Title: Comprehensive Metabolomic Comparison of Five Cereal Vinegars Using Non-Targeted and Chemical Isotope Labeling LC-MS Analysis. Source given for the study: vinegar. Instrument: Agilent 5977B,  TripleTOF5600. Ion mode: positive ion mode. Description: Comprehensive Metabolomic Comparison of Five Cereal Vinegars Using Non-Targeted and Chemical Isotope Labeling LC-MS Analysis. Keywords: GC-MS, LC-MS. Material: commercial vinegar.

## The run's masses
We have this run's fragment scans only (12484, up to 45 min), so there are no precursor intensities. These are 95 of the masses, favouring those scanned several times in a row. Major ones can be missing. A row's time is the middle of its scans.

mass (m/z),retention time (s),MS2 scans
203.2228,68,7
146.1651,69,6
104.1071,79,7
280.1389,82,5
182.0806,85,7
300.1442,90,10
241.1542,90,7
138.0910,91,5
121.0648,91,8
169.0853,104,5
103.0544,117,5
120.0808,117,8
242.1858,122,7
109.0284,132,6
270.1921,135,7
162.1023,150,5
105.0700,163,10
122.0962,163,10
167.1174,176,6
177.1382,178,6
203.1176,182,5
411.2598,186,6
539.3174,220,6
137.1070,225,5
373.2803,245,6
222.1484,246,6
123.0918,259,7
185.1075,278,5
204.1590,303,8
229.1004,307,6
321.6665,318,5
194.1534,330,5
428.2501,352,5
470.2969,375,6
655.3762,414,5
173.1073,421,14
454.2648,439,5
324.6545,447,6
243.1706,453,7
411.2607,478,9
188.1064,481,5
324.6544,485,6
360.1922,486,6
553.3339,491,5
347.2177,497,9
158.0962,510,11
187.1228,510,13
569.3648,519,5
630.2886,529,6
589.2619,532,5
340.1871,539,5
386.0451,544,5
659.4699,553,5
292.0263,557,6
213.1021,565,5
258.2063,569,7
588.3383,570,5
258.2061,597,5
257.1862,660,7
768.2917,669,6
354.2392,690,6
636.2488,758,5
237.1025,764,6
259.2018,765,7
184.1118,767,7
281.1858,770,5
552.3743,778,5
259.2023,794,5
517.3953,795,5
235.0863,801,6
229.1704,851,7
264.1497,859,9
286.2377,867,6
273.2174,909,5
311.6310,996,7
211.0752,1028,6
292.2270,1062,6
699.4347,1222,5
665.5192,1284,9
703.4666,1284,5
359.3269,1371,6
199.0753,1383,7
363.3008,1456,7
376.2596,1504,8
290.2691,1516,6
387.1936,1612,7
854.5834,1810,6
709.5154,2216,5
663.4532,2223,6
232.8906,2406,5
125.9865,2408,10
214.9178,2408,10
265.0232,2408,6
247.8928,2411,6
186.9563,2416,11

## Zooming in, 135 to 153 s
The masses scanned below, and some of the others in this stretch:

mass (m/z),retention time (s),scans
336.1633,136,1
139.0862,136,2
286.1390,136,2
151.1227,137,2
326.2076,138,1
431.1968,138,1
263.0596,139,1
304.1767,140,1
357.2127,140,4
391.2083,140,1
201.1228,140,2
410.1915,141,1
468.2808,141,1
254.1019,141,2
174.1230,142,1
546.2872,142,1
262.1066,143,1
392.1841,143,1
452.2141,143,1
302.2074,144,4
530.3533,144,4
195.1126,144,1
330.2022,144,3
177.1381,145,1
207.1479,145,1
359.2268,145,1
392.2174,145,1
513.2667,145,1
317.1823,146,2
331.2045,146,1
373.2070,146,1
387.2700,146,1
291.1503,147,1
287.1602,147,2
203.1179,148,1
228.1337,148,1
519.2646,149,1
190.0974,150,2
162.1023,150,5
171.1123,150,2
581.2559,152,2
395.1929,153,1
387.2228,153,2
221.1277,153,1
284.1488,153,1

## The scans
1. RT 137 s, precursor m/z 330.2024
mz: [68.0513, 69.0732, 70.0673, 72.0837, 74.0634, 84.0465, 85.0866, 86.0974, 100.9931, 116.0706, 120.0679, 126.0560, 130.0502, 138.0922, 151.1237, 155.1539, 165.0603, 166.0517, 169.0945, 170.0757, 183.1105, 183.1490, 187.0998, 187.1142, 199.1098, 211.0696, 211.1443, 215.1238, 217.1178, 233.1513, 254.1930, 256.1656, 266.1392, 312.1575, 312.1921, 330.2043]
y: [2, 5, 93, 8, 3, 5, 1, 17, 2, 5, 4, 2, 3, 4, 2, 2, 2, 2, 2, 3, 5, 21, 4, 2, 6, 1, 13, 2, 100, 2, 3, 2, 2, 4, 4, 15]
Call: Tentatively Ile-Pro-Thr, CCC(C)C(N)C(=O)N1CCCC1C(=O)NC(C(=O)O)C(C)O or a related isomer (C15H27N3O5, [M+H]+). Class: Carboxylic acids and derivatives.
Annotated peaks: m/z 330.2043 precursor; m/z 217.1178 C9H17N2O4+ loss of C6H11NO; m/z 211.1443 C11H19N2O2+ loss of C4H9NO3; m/z 183.1490 C10H19N2O+ loss of C5H9NO4; m/z 138.0922 C8H12NO+ loss of C7H16N2O4; m/z 116.0706 C5H10NO2+; m/z 86.0974 C5H12N+

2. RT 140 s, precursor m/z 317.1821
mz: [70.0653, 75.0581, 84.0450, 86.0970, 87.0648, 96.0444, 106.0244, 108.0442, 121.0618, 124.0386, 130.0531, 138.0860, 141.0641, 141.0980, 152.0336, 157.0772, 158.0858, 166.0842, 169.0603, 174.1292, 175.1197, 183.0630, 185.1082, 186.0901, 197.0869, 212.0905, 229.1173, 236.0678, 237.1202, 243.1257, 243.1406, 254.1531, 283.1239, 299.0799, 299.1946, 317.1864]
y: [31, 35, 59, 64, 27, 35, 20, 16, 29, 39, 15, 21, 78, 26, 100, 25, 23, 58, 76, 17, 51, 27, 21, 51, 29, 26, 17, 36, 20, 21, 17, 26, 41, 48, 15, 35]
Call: Likely formula C13H24N4O5 ([M+H]+, ion C13H25N4O5+). Class: Carboxylic acids and derivatives. A better scan would help confirm this.
Annotated peaks: m/z 237.1202 C7H17N4O5+ loss of C6H8; m/z 229.1173 C10H17N2O4+ loss of C3H8N2O; m/z 197.0869 C4H13N4O5+ loss of C9H12; m/z 185.1082 C12H13N2+; m/z 183.0630 C7H9N3O3+•; m/z 175.1197 C6H15N4O2+ loss of C7H10O3; m/z 169.0603 C7H9N2O3+ loss of C6H16N2O2; m/z 157.0772 C10H9N2+; m/z 152.0336 C7H6NO3+; m/z 130.0531 C8H6N2+•; m/z 124.0386 C6H6NO2+ loss of C7H19N3O3; m/z 121.0618 C3H9N2O3+ loss of C10H16N2O2; m/z 108.0442 C6H6NO+; m/z 96.0444 C5H6NO+; m/z 86.0970 C5H12N+; m/z 84.0450 C4H6NO+; m/z 70.0653 C4H8N+

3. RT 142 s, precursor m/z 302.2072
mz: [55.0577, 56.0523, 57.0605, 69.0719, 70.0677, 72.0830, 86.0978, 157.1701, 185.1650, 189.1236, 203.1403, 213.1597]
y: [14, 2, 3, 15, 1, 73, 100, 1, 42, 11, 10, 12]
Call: Ion formula C14H28N3O4+; adduct and structure open. A better scan would help confirm this.

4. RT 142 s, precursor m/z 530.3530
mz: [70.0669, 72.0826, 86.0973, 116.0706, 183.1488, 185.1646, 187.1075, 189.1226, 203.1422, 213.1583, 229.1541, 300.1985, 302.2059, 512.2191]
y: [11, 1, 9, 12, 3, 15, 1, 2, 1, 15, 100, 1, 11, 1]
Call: Low-mass fragments fit 116.0706 C5H10NO2+, 86.0973 C5H12N+.

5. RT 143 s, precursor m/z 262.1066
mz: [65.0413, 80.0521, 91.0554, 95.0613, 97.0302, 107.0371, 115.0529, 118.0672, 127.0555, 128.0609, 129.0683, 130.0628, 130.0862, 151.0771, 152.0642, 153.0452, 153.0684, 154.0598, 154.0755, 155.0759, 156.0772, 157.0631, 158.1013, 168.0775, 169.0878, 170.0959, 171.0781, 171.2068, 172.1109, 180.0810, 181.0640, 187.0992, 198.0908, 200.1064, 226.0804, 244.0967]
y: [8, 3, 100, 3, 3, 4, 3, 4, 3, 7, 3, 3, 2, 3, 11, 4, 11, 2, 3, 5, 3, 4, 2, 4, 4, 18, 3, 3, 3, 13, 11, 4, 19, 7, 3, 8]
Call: Likely formula C14H15NO4 ([M+H]+, ion C14H16NO4+).
Annotated peaks: m/z 244.0967 C14H14NO3+ loss of H2O; m/z 200.1064 C13H14NO+ loss of CH2O3; m/z 198.0908 C13H12NO+ loss of CH2O2 + H2O; m/z 181.0640 C13H9O+; m/z 180.0810 C13H10N+; m/z 170.0959 C12H12N+ loss of C2H4O4; m/z 91.0554 C7H7+ loss of C7H9NO4

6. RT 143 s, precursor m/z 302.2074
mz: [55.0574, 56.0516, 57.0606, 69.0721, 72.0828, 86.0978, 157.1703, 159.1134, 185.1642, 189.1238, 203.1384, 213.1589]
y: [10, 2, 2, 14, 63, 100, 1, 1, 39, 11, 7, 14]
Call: Ion formula C14H28N3O4+; adduct and structure open. A better scan would help confirm this.

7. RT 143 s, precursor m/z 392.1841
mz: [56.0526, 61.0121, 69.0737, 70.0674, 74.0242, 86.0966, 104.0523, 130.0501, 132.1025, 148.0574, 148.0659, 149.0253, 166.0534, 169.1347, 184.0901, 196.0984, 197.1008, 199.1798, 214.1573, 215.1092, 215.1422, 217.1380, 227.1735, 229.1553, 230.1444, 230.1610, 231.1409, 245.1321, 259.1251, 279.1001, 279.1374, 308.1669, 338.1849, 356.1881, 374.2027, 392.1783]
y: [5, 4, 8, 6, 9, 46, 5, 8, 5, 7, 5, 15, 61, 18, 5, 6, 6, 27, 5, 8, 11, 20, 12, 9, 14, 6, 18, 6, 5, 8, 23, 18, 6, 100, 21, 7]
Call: Likely formula C16H29N3O6S ([M+H]+, ion C16H30N3O6S+).
Annotated peaks: m/z 279.1374 C11H23N2O4S+ loss of C5H7NO2; m/z 279.1001 C10H19N2O5S+ loss of C6H11NO; m/z 259.1251 C15H19N2S+; m/z 245.1321 C11H21N2O2S+ loss of C5H9NO4; m/z 231.1409 C12H23O2S+ loss of C4H7N3O4; m/z 229.1553 C11H21N2O3+ loss of C5H9NO3S; m/z 217.1380 C10H21N2OS+ loss of C6H9NO5; m/z 215.1422 C15H19O+; m/z 215.1092 C11H19O2S+ loss of C5H11N3O4; m/z 199.1798 C11H23N2O+ loss of C5H7NO5S; m/z 196.0984 C10H14NO3+ loss of C6H16N2O3S; m/z 184.0901 C8H14N3S+; m/z 169.1347 C9H17N2O+; m/z 166.0534 C5H12NO3S+; m/z 132.1025 C6H14NO2+; m/z 130.0501 C5H8NO3+; m/z 104.0523 C4H10NS+; m/z 86.0966 C5H12N+; m/z 74.0242 C2H4NO2+

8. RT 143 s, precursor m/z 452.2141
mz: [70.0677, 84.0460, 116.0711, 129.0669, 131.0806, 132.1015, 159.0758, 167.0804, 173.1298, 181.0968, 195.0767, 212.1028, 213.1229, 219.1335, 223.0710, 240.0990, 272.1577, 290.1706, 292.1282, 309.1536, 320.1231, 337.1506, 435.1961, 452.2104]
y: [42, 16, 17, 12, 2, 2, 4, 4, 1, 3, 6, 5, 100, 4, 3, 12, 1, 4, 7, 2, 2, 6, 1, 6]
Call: Likely formula C20H29N5O7 ([M+H]+, ion C20H30N5O7+). Class: Polypeptides.
Annotated peaks: m/z 452.2104 precursor; m/z 337.1506 C15H21N4O5+ loss of C5H9NO2; m/z 292.1282 C14H18N3O4+ loss of C6H12N2O3; m/z 290.1706 C12H24N3O5+ loss of C8H6N2O2; m/z 240.0990 C10H14N3O4+; m/z 219.1335 C9H19N2O4+; m/z 213.1229 C10H17N2O3+; m/z 212.1028 C9H14N3O3+; m/z 195.0767 C9H11N2O3+; m/z 159.0758 C6H11N2O3+; m/z 129.0669 C5H9N2O2+; m/z 116.0711 C5H10NO2+
Structure candidates for C20H29N5O7 [M+H]+, most likely first: NC(=O)CCC(NC(=O)C1CCC(=O)N1)C(=O)N1CCCC1C(=O)N1CCCC1C(=O)O (in silico) (21%); something else (79%)

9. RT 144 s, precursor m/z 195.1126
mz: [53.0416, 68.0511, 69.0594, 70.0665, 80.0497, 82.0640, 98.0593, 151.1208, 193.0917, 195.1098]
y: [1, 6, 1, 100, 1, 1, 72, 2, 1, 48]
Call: Ion formula C10H15N2O2+; adduct and structure open. A better scan would help confirm this.

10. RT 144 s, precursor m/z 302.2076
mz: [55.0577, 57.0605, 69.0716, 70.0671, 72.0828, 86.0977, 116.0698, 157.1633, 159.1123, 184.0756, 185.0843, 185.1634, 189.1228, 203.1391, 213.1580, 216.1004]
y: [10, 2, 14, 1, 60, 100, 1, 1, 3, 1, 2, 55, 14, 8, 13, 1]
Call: Ion formula C14H28N3O4+; adduct and structure open. A better scan would help confirm this.

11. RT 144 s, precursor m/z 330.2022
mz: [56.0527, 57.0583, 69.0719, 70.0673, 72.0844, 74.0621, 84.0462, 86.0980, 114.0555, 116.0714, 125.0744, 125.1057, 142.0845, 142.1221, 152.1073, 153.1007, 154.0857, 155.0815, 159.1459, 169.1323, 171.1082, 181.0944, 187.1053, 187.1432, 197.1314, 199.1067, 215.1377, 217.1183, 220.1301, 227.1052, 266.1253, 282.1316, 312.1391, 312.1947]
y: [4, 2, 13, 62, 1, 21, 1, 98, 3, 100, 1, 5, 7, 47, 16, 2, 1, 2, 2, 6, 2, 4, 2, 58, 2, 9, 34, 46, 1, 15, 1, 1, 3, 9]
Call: Tentatively Ile-Thr-Pro, CCC(C)C(N)C(=O)NC(C(=O)N1CCCC1C(=O)O)C(C)O or a related isomer (C15H27N3O5, [M+H]+). Class: Carboxylic acids and derivatives.
Annotated peaks: m/z 217.1183 C9H17N2O4+ loss of C6H11NO; m/z 215.1377 C10H19N2O3+ loss of C5H9NO2; m/z 199.1067 C9H15N2O3+ loss of C6H13NO2; m/z 187.1432 C9H19N2O2+ loss of C6H9NO3; m/z 169.1323 C9H17N2O+ loss of C6H11NO4; m/z 152.1073 C9H14NO+ loss of C6H14N2O4; m/z 142.1221 C8H16NO+ loss of C7H12N2O4; m/z 116.0714 C5H10NO2+
Structure candidates for C15H27N3O5 [M+H]+, most likely first: Ile-Thr-Pro, CCC(C)C(N)C(=O)NC(C(=O)N1CCCC1C(=O)O)C(C)O (25%); Leu-Thr-Pro, CC(C)CC(N)C(=O)NC(C(=O)N1CCCC1C(=O)O)C(C)O (13%); something else (62%)

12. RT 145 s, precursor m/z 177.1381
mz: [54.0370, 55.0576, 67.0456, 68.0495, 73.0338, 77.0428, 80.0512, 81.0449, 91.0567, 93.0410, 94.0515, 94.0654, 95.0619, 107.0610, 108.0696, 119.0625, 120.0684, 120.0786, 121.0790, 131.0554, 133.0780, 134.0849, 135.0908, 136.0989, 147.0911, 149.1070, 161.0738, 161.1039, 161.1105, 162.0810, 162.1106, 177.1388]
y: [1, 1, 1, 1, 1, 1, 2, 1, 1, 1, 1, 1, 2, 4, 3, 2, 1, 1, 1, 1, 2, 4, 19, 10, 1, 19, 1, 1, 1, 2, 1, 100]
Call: Likely formula C11H16N2 ([M+H]+, ion C11H17N2+).
Annotated peaks: m/z 177.1388 precursor; m/z 149.1070 C9H13N2+ loss of C2H4; m/z 147.0911 C9H11N2+ loss of C2H6; m/z 136.0989 C8H12N2+•; m/z 135.0908 C8H11N2+ loss of C3H6; m/z 134.0849 C8H10N2+•; m/z 107.0610 C6H7N2+ loss of C5H10
Structure candidates for C11H16N2 [M+H]+, most likely first: 1,2,3,4,6,7,8,9-octahydropyrido[1,2-a]benzimidazole, C1CCc2c(nc3n2CCCC3)C1 (11%); something else (89%)

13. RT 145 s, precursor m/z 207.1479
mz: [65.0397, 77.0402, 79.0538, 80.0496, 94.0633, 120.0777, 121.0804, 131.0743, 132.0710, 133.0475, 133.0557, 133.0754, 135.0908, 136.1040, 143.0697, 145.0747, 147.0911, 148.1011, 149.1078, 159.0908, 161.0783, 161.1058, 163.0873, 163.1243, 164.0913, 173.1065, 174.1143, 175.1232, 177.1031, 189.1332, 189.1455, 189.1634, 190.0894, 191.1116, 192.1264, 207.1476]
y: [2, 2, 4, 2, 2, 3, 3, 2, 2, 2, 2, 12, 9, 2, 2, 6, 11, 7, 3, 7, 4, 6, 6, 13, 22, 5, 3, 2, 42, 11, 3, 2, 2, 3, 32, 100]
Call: Ion formula probably C12H19N2O+.
Annotated peaks: m/z 207.1476 precursor; m/z 192.1264 C11H16N2O+•; m/z 177.1031 C10H13N2O+ loss of C2H6; m/z 175.1232 C11H15N2+ loss of CH4O; m/z 173.1065 C11H13N2+; m/z 163.1243 C10H15N2+ loss of C2H4O; m/z 163.0873 C9H11N2O+ loss of C3H8; m/z 159.0908 C10H11N2+; m/z 149.1078 C9H13N2+ loss of C3H6O; m/z 147.0911 C9H11N2+ loss of C3H8O; m/z 135.0908 C8H11N2+ loss of C4H8O; m/z 133.0754 C8H9N2+ loss of C4H10O; m/z 80.0496 C5H6N+ loss of C7H13NO; m/z 79.0538 C6H7+ loss of C6H12N2O
Structure candidates for C12H18N2O [M+H]+, most likely first: Agrocybenine, CC1=C2NC(C)(C)CC2=NC(C)(C)C1=O (45%); something else (55%)

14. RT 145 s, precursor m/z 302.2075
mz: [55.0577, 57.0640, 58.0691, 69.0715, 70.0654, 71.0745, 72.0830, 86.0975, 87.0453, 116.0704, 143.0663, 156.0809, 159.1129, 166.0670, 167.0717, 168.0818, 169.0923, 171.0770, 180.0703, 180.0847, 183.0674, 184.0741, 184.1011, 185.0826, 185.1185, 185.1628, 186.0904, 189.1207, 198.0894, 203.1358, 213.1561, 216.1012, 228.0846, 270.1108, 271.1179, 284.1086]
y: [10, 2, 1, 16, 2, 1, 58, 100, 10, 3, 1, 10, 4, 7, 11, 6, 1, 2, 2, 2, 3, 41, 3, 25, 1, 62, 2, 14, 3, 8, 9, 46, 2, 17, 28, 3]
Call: Low-mass fragments fit 87.0453 C4H7O2+, 86.0975 C5H12N+.

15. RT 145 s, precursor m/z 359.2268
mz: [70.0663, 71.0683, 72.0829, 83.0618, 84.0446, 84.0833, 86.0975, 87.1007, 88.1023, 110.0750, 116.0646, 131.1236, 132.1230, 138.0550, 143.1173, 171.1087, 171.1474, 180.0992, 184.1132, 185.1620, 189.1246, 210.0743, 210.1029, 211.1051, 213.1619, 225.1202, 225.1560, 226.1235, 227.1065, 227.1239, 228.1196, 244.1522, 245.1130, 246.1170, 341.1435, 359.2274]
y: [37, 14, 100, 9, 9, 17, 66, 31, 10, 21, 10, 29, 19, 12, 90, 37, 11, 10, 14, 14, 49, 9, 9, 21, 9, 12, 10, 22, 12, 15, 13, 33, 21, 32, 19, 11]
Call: Ion formula probably C16H31N4O5+. The call may need more than this one scan.
Annotated peaks: m/z 359.2274 precursor; m/z 245.1130 C10H17N2O5+ loss of C6H14N2; m/z 227.1065 C13H13N3O+•; m/z 226.1235 C15H16NO+; m/z 225.1560 C7H21N4O4+ loss of C9H10O; m/z 225.1202 C6H17N4O5+ loss of C10H14; m/z 211.1051 C5H15N4O5+ loss of C11H16; m/z 189.1246 C8H17N2O3+ loss of C8H14N2O2; m/z 184.1132 C13H14N+; m/z 143.1173 C7H15N2O+; m/z 138.0550 C7H8NO2+; m/z 86.0975 C5H12N+; m/z 84.0446 C4H6NO+; m/z 70.0663 C4H8N+
Structure candidates for C16H30N4O5 [M+H]+, most likely first: Gln-Val-Leu, CC(C)CC(NC(=O)C(NC(=O)C(N)CCC(N)=O)C(C)C)C(=O)O (10%); something else (90%)

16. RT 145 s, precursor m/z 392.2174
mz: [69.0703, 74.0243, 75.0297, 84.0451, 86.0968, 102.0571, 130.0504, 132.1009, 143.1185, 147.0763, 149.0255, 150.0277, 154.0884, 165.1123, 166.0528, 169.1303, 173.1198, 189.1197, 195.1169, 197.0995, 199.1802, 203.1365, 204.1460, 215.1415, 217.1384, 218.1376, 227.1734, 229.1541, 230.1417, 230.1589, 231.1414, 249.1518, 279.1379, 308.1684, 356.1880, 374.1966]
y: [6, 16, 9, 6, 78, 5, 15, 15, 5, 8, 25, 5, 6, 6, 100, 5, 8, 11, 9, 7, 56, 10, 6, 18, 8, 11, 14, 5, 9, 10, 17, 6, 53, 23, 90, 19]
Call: Low-mass fragments fit 143.1185 C7H15N2O+, 130.0504 C5H8NO3+, 86.0968 C5H12N+, 84.0451 C4H6NO+, 74.0243 C2H4NO2+, 69.0703 C5H9+. Commonly read as 86.0968 (leucine or isoleucine immonium), though other structures fit.

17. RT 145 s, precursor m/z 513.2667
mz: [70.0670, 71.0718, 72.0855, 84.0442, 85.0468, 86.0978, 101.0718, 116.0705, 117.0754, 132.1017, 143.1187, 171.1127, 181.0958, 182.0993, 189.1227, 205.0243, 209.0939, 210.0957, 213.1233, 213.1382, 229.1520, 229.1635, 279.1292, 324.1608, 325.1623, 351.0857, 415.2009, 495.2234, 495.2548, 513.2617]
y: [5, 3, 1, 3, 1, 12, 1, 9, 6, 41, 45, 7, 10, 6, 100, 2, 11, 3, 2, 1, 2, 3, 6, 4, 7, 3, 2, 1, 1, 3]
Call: Low-mass fragments fit 143.1187 C7H15N2O+, 116.0705 C5H10NO2+. Tentative formulas, best first: C28H35F2N4O3+, score 0.14.

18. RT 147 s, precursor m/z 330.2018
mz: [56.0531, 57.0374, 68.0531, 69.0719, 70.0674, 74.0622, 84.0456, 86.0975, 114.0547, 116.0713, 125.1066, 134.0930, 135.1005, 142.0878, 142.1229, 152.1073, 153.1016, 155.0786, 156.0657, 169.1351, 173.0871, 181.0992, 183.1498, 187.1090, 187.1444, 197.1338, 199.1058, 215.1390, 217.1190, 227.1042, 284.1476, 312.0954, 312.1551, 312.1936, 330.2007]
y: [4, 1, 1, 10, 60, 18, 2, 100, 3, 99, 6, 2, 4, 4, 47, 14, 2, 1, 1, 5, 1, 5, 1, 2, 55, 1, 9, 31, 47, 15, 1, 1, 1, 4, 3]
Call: Tentatively Ile-Thr-Pro, CCC(C)C(N)C(=O)NC(C(=O)N1CCCC1C(=O)O)C(C)O or a related isomer (C15H27N3O5, [M+H]+). Class: Carboxylic acids and derivatives.
Annotated peaks: m/z 330.2007 precursor; m/z 227.1042 C10H15N2O4+ loss of C5H13NO; m/z 217.1190 C9H17N2O4+ loss of C6H11NO; m/z 215.1390 C10H19N2O3+ loss of C5H9NO2; m/z 187.1444 C9H19N2O2+ loss of C6H9NO3; m/z 152.1073 C9H14NO+ loss of C6H14N2O4; m/z 142.1229 C8H16NO+ loss of C7H12N2O4; m/z 125.1066 C7H13N2+; m/z 116.0713 C5H10NO2+; m/z 86.0975 C5H12N+
Structure candidates for C15H27N3O5 [M+H]+, most likely first: Ile-Thr-Pro, CCC(C)C(N)C(=O)NC(C(=O)N1CCCC1C(=O)O)C(C)O (25%); Leu-Thr-Pro, CC(C)CC(N)C(=O)NC(C(=O)N1CCCC1C(=O)O)C(C)O (13%); something else (62%)

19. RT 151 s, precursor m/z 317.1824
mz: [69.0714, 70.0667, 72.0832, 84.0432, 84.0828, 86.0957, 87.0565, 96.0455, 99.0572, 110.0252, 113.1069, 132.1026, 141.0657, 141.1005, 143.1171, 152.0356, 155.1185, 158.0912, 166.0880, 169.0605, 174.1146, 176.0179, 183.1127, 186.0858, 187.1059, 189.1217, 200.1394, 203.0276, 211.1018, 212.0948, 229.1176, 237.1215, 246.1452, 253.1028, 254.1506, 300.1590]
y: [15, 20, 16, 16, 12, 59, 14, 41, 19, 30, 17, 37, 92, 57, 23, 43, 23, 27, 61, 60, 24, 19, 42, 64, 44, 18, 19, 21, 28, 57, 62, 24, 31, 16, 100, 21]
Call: Likely formula C13H24N4O5 ([M+H]+, ion C13H25N4O5+). Class: Polypeptides.
Annotated peaks: m/z 254.1506 C12H20N3O3+ loss of CH5NO2; m/z 246.1452 C10H20N3O4+ loss of C3H5NO; m/z 229.1176 C10H17N2O4+ loss of C3H8N2O; m/z 200.1394 C9H18N3O2+ loss of C4H7NO3; m/z 183.1127 C9H15N2O2+ loss of C4H10N2O3; m/z 174.1146 C11H14N2+•; m/z 169.0605 C7H9N2O3+ loss of C6H16N2O2; m/z 158.0912 C6H12N3O2+ loss of C7H13NO3; m/z 155.1185 C8H15N2O+ loss of C5H10N2O4; m/z 143.1171 C7H15N2O+ loss of C6H10N2O4; m/z 141.0657 C6H9N2O2+ loss of C7H16N2O3; m/z 132.1026 C6H14NO2+ loss of C7H11N3O3; m/z 113.1069 C6H13N2+; m/z 96.0455 C5H6NO+; m/z 87.0565 C3H7N2O+; m/z 86.0957 C5H12N+
Structure candidates for C13H24N4O5 [M+H]+, most likely first: Ala-Asn-Leu, CC(C)CC(NC(=O)C(CC(N)=O)NC(=O)C(C)N)C(=O)O (14%); Ala-Asn-Ile, CCC(C)C(NC(=O)C(CC(N)=O)NC(=O)C(C)N)C(=O)O (7%); something else (79%)

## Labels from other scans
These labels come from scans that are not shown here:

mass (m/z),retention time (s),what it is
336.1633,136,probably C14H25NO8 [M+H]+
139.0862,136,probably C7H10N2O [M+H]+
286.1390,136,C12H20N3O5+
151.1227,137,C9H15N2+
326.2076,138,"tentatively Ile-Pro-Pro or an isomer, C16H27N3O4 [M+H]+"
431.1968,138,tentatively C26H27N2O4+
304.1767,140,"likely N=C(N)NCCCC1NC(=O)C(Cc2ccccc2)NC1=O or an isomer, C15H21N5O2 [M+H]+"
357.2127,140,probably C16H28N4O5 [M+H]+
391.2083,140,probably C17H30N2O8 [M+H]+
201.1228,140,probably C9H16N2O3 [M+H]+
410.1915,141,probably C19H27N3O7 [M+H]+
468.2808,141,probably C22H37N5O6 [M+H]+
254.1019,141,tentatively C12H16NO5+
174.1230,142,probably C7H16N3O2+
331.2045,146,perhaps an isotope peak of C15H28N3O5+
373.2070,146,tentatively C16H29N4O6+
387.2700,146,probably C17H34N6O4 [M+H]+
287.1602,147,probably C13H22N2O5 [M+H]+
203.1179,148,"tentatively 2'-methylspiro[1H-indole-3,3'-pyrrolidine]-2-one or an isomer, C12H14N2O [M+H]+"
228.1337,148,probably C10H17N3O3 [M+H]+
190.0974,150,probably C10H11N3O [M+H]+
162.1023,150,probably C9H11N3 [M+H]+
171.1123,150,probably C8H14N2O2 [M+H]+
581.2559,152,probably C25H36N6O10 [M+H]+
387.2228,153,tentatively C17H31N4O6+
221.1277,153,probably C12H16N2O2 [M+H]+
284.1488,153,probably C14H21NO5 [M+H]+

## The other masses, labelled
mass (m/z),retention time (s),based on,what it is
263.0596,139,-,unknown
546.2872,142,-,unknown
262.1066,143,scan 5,probably C14H15NO4 [M+H]+
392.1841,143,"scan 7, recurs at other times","probably C16H29N3O6S [M+H]+ (perhaps background, or a peak's tail)"
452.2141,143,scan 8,probably C20H29N5O7 [M+H]+
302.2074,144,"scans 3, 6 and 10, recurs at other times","probably C14H28N3O4+ (perhaps background, or a peak's tail)"
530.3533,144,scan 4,unknown
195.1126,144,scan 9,probably C10H15N2O2+
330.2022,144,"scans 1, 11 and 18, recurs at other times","tentatively Ile-Pro-Thr or an isomer, C15H27N3O5 [M+H]+ (perhaps background, or a peak's tail)"
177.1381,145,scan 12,probably C11H16N2 [M+H]+
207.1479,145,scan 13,tentatively C12H19N2O+
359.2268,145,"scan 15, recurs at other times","tentatively C16H31N4O5+ (perhaps background, or a peak's tail)"
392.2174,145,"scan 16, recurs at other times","unknown (perhaps background, or a peak's tail)"
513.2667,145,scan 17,unknown
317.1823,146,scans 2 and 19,probably C13H24N4O5 [M+H]+
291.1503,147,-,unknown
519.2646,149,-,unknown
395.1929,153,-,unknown